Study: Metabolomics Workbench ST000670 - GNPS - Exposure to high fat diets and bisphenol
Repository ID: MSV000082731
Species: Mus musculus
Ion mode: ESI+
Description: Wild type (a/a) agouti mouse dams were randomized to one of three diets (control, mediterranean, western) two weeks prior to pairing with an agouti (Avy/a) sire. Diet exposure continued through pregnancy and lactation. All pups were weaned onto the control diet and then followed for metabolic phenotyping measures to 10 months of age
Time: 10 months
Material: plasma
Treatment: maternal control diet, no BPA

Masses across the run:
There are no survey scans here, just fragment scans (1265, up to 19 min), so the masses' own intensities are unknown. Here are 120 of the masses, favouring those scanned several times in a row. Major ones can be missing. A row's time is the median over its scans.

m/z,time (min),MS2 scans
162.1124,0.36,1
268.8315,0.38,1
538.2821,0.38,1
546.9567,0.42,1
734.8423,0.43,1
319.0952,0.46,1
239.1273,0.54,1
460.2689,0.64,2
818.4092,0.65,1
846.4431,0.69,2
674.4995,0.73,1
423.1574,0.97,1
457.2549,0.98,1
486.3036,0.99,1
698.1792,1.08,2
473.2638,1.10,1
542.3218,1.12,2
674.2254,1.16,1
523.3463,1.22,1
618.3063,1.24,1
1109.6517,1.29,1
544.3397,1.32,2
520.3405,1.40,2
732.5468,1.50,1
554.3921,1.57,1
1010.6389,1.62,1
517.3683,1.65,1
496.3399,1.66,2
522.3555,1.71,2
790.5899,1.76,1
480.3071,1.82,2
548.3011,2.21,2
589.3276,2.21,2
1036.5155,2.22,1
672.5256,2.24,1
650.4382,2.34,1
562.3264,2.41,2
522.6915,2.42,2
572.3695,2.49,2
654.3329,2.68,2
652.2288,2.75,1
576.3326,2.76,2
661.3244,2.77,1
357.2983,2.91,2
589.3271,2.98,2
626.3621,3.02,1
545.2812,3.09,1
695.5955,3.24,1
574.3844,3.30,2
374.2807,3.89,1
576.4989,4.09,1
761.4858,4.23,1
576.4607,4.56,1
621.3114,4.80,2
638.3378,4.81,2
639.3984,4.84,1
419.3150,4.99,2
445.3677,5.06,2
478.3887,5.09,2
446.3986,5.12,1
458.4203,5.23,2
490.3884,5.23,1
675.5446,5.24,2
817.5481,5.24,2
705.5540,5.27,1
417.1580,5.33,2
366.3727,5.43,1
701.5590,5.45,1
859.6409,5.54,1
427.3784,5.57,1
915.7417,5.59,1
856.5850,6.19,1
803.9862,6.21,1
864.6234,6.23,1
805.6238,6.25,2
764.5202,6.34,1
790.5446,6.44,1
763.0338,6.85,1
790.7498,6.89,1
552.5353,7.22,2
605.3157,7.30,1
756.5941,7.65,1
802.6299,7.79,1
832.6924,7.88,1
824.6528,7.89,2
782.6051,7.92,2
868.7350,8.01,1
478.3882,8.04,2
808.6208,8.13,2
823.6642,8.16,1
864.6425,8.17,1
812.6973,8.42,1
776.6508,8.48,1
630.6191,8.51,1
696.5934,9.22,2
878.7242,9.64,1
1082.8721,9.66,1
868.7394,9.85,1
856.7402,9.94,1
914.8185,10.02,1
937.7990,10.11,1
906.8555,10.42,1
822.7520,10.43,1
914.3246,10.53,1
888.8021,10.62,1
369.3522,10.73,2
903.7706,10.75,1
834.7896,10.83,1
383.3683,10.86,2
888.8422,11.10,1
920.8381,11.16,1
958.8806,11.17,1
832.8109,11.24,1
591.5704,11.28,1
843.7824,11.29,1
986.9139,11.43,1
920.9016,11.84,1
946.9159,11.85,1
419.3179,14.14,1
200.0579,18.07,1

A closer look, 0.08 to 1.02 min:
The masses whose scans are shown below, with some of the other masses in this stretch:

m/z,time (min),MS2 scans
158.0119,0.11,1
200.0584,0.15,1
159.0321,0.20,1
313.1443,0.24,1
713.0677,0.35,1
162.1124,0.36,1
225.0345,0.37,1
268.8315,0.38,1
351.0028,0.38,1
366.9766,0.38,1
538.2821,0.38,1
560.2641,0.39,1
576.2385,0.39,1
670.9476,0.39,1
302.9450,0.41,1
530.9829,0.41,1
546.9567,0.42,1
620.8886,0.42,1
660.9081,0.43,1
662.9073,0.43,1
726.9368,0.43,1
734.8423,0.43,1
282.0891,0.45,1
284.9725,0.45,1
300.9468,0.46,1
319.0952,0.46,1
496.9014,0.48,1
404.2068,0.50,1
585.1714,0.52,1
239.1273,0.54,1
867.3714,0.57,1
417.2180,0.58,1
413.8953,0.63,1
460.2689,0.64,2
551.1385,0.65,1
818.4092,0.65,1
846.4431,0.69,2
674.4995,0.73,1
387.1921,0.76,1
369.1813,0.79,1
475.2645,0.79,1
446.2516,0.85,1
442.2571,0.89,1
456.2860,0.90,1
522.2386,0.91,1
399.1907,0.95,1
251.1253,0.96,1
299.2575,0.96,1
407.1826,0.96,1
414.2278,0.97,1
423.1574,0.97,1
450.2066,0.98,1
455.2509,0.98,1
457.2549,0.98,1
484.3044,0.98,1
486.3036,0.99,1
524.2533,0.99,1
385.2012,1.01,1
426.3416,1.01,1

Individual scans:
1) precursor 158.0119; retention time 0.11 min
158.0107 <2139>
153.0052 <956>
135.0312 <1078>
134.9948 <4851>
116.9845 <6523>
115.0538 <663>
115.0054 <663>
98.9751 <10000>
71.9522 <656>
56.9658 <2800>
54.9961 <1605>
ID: Reads as calcium adduct ion (CaC4H8NO3+).

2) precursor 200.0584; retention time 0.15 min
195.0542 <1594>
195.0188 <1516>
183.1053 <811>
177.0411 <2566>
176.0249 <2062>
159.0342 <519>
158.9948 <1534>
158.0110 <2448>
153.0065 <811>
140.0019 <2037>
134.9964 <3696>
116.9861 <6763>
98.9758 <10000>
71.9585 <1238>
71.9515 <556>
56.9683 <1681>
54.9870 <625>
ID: Reads as calcium adduct ion (CaC7H14NO3+).

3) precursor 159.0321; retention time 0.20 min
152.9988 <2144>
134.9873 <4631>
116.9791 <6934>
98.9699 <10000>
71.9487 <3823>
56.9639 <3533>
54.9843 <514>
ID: Likely inorganic or metal-containing ion.

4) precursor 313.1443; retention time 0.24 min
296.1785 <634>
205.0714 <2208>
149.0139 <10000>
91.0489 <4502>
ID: Tentative composition C19H21O4+. Some main peaks are unassigned, so the spectrum may be mixed.

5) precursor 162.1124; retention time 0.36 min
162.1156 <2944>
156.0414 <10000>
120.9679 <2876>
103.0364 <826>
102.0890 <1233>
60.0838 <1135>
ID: Tentative composition C7H16NO3+. This scan alone may not settle the call. Some main peaks are unassigned, so the spectrum may be mixed.

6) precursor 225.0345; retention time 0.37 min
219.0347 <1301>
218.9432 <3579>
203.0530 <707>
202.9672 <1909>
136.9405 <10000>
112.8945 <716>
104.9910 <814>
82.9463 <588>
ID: Likely inorganic or metal-containing ion.

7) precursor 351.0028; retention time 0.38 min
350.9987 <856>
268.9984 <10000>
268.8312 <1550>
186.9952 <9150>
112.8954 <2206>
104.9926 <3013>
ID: Reads as salt cluster ion (C8H12O8Na5+).

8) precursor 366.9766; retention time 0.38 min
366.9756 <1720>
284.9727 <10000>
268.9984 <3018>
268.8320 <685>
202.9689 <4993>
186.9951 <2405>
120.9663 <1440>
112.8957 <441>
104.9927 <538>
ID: Likely inorganic or metal-containing ion.

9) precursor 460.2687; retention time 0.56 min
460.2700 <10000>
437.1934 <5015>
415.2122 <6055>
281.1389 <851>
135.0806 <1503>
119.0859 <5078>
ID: Tentative composition C26H38NO6+.
Peak assignments: 119.0859: C9H11+ | 135.0806: C9H11O+ | 281.1389: C15H21O5+ | 415.2122: C24H31O6+ (loss of C2H7N) | 460.2700: C26H38NO6+ (precursor)

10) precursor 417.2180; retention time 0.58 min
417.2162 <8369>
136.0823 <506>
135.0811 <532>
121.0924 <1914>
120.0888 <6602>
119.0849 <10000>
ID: Small ions: 135.0811 C9H11O+, 119.0849 C9H11+.

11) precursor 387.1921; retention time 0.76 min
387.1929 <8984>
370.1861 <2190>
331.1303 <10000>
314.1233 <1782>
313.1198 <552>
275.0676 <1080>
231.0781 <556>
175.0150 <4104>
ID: Tentative composition C21H27N2O5+. This ion alone may not settle the call.
Peak assignments: 231.0781: C12H11N2O3+ | 275.0676: C13H11N2O5+ | 313.1198: C17H17N2O4+ (loss of C4H10O) | 331.1303: C17H19N2O5+ (loss of C4H8) | 387.1929: C21H27N2O5+ (precursor)

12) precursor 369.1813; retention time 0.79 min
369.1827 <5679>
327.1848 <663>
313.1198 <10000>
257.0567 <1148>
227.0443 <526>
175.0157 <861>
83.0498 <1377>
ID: Tentative composition C21H25N2O4+.
Peak assignments: 83.0498: C5H7O+ | 227.0443: C12H7N2O3+ | 257.0567: C13H9N2O4+ | 313.1198: C17H17N2O4+ (loss of C4H8) | 369.1827: C21H25N2O4+ (precursor)

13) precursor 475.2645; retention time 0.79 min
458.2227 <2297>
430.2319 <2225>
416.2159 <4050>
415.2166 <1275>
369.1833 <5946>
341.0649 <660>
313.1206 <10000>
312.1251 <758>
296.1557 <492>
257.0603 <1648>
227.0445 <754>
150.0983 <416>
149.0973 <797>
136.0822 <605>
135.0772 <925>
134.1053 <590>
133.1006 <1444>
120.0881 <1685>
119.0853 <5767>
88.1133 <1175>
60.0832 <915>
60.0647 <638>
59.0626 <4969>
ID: Small ions: 149.0973 C10H13O+, 133.1006 C10H13+, 119.0853 C9H11+.

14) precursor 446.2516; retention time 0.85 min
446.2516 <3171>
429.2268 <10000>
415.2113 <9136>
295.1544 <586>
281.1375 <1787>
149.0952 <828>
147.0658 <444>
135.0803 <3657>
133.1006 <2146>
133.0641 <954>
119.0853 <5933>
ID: Formula candidates: C25H36NO6+, score 0.31; C23H37NNaO6+, score 0.11. Losses from the precursor: NH3 to 429.2268, CH5N to 415.2113. Small ions: 133.1006 C10H13+, 119.0853 C9H11+.

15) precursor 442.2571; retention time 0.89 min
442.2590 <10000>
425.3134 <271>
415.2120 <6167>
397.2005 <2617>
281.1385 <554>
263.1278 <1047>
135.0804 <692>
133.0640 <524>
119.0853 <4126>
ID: Losses from the precursor: C2H7N to 397.2005. Small ions: 119.0853 C9H11+.

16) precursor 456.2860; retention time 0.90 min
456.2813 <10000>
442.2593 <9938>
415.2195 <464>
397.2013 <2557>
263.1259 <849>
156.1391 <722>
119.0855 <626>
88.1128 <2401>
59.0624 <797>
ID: Small ions: 156.1391 C9H18NO+, 119.0855 C9H11+, 88.1128 C5H14N+.

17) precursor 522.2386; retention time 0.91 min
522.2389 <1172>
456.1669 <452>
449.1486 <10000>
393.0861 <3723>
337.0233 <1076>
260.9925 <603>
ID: Formula candidates: C23H40NO10S+, score 0.17.

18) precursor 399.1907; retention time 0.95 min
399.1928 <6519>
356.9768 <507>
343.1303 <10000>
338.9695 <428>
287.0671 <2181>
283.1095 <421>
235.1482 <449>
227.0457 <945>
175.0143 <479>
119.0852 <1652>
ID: Formula candidates: C22H27N2O5+, score 0.17. Small ions: 119.0852 C9H11+.

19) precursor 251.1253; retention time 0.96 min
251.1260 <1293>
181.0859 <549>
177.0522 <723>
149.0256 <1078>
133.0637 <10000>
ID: Not annotated.

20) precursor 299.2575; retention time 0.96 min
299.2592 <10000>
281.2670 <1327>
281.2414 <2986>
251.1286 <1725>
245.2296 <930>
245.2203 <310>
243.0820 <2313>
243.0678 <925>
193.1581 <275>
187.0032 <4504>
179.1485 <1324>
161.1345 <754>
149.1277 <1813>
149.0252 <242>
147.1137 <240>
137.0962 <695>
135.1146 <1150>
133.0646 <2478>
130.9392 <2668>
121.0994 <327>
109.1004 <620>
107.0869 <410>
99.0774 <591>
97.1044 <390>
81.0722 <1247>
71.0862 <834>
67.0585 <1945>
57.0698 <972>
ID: Tentative composition C18H35O3+. Some main peaks are unassigned, so the spectrum may be mixed.

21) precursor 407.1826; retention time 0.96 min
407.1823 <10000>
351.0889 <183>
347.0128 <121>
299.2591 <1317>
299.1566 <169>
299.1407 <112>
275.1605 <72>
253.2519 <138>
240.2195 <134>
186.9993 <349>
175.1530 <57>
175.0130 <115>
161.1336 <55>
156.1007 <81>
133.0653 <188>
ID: The ion is C23H28NaO5+. This ion alone may not settle the call.

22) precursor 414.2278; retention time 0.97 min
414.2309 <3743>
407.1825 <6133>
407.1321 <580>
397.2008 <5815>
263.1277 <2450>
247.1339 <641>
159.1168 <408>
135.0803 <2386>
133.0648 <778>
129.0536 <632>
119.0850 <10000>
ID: Likely formula C24H28O5 ([M+NH4]+, ion C24H32NO5+).
Peak assignments: 119.0850: C9H11+ | 133.0648: C9H9O+ | 135.0803: C9H11O+ | 159.1168: C12H15+ | 247.1339: C15H19O3+ | 263.1277: C15H19O4+ | 397.2008: C24H29O5+ (loss of NH3) | 414.2309: C24H32NO5+ (precursor)

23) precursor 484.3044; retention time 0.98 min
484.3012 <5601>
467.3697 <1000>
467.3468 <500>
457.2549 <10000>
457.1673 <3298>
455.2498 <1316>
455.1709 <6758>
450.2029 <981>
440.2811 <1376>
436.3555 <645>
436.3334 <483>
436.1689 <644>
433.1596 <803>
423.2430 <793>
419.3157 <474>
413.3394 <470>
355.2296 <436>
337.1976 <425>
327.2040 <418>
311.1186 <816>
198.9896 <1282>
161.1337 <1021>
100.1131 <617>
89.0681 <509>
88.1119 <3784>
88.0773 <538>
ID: Small ions: 161.1337 C12H17+, 100.1131 C6H14N+, 88.1119 C5H14N+.

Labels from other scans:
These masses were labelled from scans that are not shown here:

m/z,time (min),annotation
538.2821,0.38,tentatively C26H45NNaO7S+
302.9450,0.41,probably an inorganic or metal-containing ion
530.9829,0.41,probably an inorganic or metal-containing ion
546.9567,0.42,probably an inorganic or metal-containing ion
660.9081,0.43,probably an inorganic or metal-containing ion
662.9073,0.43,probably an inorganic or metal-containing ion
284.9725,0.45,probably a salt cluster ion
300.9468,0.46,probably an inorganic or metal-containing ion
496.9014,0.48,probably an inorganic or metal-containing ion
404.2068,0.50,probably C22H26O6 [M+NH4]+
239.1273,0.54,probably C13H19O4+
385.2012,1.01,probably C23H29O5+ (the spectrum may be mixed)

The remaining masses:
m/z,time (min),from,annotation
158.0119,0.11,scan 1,probably a calcium adduct ion
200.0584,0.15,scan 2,probably a calcium adduct ion
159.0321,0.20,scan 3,probably an inorganic or metal-containing ion
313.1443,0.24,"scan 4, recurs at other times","tentatively C19H21O4+ (the spectrum may be mixed) (perhaps background, or a peak's tail)"
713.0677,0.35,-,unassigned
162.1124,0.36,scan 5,tentatively C7H16NO3+ (the spectrum may be mixed)
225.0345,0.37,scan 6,probably an inorganic or metal-containing ion
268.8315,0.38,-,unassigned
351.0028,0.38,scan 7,probably a salt cluster ion
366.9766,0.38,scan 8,probably an inorganic or metal-containing ion
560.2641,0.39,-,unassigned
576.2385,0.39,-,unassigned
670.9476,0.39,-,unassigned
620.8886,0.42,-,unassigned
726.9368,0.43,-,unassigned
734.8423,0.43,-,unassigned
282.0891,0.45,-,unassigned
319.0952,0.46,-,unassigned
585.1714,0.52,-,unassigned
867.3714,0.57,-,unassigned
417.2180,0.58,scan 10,unassigned
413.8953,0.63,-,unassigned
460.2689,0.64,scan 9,tentatively C26H38NO6+
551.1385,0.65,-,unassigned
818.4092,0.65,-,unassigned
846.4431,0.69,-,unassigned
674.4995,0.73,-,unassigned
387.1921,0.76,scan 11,tentatively C21H27N2O5+
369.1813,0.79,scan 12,tentatively C21H25N2O4+
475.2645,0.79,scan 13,unassigned
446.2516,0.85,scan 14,unassigned
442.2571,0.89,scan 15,unassigned
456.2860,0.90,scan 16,unassigned
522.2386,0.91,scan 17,unassigned
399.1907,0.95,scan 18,unassigned
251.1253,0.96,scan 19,unassigned
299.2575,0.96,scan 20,tentatively C18H35O3+ (the spectrum may be mixed)
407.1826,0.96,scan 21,probably C23H28NaO5+
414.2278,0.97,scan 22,probably C24H28O5 [M+NH4]+
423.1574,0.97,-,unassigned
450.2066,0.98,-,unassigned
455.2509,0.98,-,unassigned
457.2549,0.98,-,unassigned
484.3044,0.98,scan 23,unassigned
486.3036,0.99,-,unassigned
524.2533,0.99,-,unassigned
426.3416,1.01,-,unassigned